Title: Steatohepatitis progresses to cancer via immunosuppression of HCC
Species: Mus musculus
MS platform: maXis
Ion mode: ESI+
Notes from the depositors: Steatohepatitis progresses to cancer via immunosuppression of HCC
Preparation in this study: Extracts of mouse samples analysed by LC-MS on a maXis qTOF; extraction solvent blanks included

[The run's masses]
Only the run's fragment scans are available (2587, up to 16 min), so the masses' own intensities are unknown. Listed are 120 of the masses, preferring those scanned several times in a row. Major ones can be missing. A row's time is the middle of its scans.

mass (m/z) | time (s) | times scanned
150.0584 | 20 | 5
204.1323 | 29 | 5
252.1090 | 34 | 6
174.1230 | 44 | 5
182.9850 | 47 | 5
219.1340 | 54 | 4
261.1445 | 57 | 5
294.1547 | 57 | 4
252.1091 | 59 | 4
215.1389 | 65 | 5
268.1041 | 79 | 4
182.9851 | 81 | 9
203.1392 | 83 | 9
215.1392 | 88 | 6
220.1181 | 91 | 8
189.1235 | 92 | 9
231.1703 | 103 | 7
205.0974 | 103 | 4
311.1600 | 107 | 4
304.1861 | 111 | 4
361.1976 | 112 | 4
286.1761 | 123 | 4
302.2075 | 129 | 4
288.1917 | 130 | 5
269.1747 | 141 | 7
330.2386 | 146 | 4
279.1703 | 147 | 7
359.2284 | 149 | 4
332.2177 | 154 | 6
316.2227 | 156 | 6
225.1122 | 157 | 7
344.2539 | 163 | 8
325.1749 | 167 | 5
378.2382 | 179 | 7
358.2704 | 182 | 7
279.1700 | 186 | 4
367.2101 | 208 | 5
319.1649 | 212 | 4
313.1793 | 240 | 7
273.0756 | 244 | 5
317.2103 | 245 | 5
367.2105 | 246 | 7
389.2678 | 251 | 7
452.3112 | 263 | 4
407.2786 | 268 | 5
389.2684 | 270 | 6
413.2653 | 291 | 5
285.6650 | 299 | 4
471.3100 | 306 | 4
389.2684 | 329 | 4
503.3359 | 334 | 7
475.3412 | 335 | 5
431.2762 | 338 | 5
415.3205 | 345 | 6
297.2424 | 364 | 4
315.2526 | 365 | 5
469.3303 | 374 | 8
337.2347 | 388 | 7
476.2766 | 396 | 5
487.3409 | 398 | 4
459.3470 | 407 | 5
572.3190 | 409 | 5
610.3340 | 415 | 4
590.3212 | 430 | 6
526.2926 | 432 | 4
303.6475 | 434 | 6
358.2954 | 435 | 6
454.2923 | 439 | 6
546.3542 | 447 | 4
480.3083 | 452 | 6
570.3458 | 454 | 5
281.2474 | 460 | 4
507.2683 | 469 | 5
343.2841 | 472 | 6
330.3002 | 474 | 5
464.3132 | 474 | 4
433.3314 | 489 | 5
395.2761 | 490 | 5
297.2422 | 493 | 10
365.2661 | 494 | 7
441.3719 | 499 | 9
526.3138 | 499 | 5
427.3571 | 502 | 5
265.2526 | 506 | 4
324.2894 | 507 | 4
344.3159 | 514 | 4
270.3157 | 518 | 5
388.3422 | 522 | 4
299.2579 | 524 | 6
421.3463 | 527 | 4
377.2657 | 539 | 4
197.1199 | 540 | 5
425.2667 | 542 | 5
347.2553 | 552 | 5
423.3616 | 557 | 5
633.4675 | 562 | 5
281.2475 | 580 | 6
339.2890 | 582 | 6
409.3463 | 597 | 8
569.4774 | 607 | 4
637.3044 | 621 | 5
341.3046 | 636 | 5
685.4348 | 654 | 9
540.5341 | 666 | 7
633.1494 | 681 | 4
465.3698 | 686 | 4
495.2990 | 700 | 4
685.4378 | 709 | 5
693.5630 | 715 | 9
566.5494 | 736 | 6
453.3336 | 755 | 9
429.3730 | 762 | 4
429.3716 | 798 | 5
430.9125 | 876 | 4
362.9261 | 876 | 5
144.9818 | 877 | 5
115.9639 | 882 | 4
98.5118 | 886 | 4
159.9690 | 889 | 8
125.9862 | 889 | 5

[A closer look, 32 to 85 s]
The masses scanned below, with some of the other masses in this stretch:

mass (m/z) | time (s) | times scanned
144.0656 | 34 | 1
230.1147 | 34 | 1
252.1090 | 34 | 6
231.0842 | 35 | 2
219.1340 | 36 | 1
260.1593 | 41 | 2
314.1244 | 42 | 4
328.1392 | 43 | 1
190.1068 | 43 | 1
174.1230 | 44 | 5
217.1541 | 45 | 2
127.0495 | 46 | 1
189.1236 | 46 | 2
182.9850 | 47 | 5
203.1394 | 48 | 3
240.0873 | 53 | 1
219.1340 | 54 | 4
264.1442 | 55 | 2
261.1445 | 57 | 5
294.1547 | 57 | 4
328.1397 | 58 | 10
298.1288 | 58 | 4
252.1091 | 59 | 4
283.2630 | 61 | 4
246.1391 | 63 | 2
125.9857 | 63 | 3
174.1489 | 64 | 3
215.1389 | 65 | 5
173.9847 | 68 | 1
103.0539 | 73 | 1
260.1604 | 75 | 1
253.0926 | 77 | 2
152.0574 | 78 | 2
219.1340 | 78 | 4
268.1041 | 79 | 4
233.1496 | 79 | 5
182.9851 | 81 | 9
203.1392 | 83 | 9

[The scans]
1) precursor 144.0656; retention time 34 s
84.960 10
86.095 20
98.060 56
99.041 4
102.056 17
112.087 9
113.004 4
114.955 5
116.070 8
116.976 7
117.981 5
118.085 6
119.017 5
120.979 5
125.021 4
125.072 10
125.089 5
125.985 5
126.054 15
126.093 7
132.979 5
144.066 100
Ion formula C6H10NO3+; adduct and structure open.

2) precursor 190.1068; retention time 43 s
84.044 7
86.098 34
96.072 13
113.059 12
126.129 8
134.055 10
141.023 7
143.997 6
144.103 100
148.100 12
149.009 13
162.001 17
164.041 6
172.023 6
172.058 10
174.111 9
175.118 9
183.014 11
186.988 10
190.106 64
Ion formula probably C8H16NO4+.

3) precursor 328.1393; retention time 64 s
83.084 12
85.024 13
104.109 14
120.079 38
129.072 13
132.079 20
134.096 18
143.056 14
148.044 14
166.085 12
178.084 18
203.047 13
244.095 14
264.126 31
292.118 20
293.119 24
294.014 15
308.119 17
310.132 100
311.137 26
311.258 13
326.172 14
Ion formula C15H22NO7+; adduct and structure open. This scan alone may not settle the call.

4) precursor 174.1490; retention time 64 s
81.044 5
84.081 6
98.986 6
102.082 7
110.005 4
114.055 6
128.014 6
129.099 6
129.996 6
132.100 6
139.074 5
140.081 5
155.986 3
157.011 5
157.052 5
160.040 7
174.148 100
Ion formula probably C9H20NO2+.

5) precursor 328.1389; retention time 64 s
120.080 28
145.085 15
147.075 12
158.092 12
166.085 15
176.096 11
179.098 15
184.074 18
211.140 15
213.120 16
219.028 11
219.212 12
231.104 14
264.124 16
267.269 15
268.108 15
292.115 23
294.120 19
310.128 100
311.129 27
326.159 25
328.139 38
Ion formula probably C15H22NO7+.

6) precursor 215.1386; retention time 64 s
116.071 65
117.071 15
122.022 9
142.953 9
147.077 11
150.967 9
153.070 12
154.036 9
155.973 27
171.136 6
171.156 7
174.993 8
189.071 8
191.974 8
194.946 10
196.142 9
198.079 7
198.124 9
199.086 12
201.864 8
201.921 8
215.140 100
Ion formula probably C10H19N2O3+. This scan alone may not settle the call.

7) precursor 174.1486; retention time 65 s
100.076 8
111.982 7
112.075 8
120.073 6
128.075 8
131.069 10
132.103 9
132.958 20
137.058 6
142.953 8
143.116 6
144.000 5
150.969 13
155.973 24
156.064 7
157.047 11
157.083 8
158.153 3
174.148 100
Ion formula probably C9H20NO2+.

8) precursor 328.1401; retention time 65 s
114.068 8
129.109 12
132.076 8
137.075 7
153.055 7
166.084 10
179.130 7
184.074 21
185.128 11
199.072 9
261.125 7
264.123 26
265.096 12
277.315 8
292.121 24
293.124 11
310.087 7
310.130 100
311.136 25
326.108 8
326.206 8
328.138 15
Ion formula probably C16H18N5O3+. Confidence 0.58.
Annotated peaks: 328.138 = precursor; 310.130 = C16H16N5O2+; 292.121 = C16H14N5O+; 264.123 = C15H14N5+; 166.084 = C7H10N4O+•; 153.055 = C8H9O3+

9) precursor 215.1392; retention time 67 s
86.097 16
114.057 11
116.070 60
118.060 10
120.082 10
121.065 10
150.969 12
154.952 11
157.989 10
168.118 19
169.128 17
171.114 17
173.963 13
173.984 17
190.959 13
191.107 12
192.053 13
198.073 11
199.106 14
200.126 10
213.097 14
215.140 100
Ion formula probably C10H19N2O3+.

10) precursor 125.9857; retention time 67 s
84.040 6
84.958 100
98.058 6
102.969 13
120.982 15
Likely calcium adduct ion: CaC3H4NO2+. Confidence 0.65.

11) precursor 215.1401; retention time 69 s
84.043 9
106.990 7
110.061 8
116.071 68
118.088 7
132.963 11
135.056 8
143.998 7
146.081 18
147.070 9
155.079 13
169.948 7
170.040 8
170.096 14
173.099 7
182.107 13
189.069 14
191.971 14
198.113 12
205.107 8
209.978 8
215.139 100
Ion formula probably C10H19N2O3+. This scan alone may not settle the call.

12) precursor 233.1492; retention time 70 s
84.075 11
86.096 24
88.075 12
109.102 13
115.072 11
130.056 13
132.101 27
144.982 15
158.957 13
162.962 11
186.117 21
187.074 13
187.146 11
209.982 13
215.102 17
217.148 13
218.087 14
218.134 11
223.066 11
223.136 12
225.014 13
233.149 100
Ion formula probably C10H21N2O4+. Some main peaks are unassigned, so the spectrum may be mixed.

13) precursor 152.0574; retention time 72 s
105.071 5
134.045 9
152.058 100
Ion formula probably C5H6N5O+. This scan alone may not settle the call. Confidence 0.89.
Annotated peaks: 152.058 = precursor; 134.045 = C5H4N5+

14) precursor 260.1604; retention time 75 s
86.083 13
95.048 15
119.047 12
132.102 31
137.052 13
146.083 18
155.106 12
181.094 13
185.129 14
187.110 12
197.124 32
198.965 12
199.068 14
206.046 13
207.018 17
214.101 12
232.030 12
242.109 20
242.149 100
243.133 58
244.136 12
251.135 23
Neutral losses: NH3 to 243.133, H2O to 242.149, C2H5NO2 to 185.129. Formula: undetermined. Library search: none.

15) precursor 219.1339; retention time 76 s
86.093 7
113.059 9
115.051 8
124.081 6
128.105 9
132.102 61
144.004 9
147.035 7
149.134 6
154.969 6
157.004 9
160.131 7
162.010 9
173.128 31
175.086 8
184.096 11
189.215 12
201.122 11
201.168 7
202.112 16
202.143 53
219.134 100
C9H19N2O4+; most likely C9H18N2O4 as [M+H]+. No structure assigned.

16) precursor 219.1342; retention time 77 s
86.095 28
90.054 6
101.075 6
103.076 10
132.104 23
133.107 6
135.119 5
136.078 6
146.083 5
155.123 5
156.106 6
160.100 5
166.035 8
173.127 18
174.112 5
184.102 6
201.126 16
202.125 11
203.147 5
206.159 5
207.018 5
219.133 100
Ion formula C9H19N2O4+; adduct and structure open.

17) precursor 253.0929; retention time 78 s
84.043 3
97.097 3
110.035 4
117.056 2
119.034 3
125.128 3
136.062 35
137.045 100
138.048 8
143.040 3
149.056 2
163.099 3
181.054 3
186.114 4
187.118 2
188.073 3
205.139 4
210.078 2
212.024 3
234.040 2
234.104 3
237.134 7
Tentatively Deoxyinosine, O=c1[nH]cnc2c1ncn2C1CC(O)C(CO)O1 or a related isomer (C10H12N4O4, [M+H]+). This scan alone may not settle the call. Confidence 0.52.
Annotated peaks: 137.045 = C5H5N4O+; 136.062 = C7H8N2O+•
Structure candidates for C10H12N4O4 [M+H]+, most likely first: Deoxyinosine, O=c1[nH]cnc2c1ncn2C1CC(O)C(CO)O1: 0.32; O=c1[nH]cnc2c1ncn2C1OC(CO)CC1O: 0.05; other: 0.63

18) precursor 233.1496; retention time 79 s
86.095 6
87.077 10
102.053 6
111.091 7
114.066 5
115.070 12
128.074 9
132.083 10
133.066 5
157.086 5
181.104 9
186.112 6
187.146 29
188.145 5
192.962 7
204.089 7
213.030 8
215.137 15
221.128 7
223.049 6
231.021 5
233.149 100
Ion formula probably C10H21N2O4+.

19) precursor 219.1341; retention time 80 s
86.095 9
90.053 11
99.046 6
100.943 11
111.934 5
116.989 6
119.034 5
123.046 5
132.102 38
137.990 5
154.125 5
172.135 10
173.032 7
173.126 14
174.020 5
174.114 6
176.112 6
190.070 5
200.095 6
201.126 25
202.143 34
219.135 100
Tentatively Serylleucine, CC(C)CC(NC(=O)C(N)CO)C(=O)O or a related isomer (C9H18N2O4, [M+H]+).

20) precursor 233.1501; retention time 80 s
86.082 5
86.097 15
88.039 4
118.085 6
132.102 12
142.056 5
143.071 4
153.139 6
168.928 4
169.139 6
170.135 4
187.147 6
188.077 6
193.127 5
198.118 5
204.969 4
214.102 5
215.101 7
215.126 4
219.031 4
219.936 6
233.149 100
Ion formula probably C10H21N2O4+.

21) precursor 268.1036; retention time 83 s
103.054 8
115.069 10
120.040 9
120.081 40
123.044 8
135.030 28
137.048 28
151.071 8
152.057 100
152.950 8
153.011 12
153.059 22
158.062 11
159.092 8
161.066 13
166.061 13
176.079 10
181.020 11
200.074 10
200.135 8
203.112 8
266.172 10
Ion formula C10H14N5O4+; adduct and structure open. Confidence 0.99.
Annotated peaks: 166.061 = C7H8N3O2+; 161.066 = C4H9N4O3+; 152.057 = C5H6N5O+; 151.071 = C4H11N2O4+; 135.030 = C5H3N4O+; 123.044 = C7H7O2+; 120.081 = C8H10N+
Structure candidates for C10H13N5O4 [M+H]+, most likely first: 2'-Deoxyguanosine, N=c1nc(O)c2ncn(C3CC(O)C(CO)O3)c2[nH]1: 0.25; Nc1nc(=O)c2ncn(C3OC(CO)CC3O)c2[nH]1: 0.15; 5-[6-(hydroxyamino)purin-9-yl]-2-(hydroxymethyl)oxolan-3-ol, OCC1OC(n2cnc3c(NO)ncnc32)CC1O: 0.04; C=C(CO)OCOCn1cnc2c(=O)[nH]c(N)nc21 (in silico): 0.03; other: 0.53

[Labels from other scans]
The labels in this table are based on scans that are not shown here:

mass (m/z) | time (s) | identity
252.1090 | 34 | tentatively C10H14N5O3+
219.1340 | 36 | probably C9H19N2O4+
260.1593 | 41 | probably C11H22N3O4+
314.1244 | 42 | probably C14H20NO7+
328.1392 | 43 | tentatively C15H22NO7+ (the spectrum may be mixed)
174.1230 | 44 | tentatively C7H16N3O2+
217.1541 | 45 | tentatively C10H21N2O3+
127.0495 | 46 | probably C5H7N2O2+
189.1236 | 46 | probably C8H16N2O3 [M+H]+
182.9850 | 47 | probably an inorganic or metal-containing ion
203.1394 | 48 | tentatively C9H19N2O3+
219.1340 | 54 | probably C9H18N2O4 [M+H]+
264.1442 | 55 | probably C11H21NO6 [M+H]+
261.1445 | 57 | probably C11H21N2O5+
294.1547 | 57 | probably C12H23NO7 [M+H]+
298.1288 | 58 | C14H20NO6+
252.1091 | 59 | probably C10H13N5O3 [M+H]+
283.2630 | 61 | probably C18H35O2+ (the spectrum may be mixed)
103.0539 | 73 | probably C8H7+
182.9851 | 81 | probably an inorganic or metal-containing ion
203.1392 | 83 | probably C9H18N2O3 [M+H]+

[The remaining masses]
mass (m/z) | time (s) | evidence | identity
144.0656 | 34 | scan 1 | probably C6H10NO3+
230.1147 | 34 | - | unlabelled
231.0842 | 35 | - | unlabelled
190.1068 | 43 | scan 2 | tentatively C8H16NO4+
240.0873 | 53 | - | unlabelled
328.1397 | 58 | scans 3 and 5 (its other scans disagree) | probably C15H22NO7+
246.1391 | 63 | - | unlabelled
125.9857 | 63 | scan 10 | probably a calcium adduct ion
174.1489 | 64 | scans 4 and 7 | tentatively C9H20NO2+
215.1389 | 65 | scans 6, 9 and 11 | tentatively C10H19N2O3+
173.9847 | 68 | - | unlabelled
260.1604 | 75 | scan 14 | unlabelled
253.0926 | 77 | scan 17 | tentatively Deoxyinosine or an isomer, C10H12N4O4 [M+H]+
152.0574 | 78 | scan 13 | tentatively C5H6N5O+
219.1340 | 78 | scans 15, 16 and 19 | tentatively Serylleucine or an isomer, C9H18N2O4 [M+H]+
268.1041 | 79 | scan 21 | C10H14N5O4+
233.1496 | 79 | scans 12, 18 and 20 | tentatively C10H21N2O4+ (the spectrum may be mixed)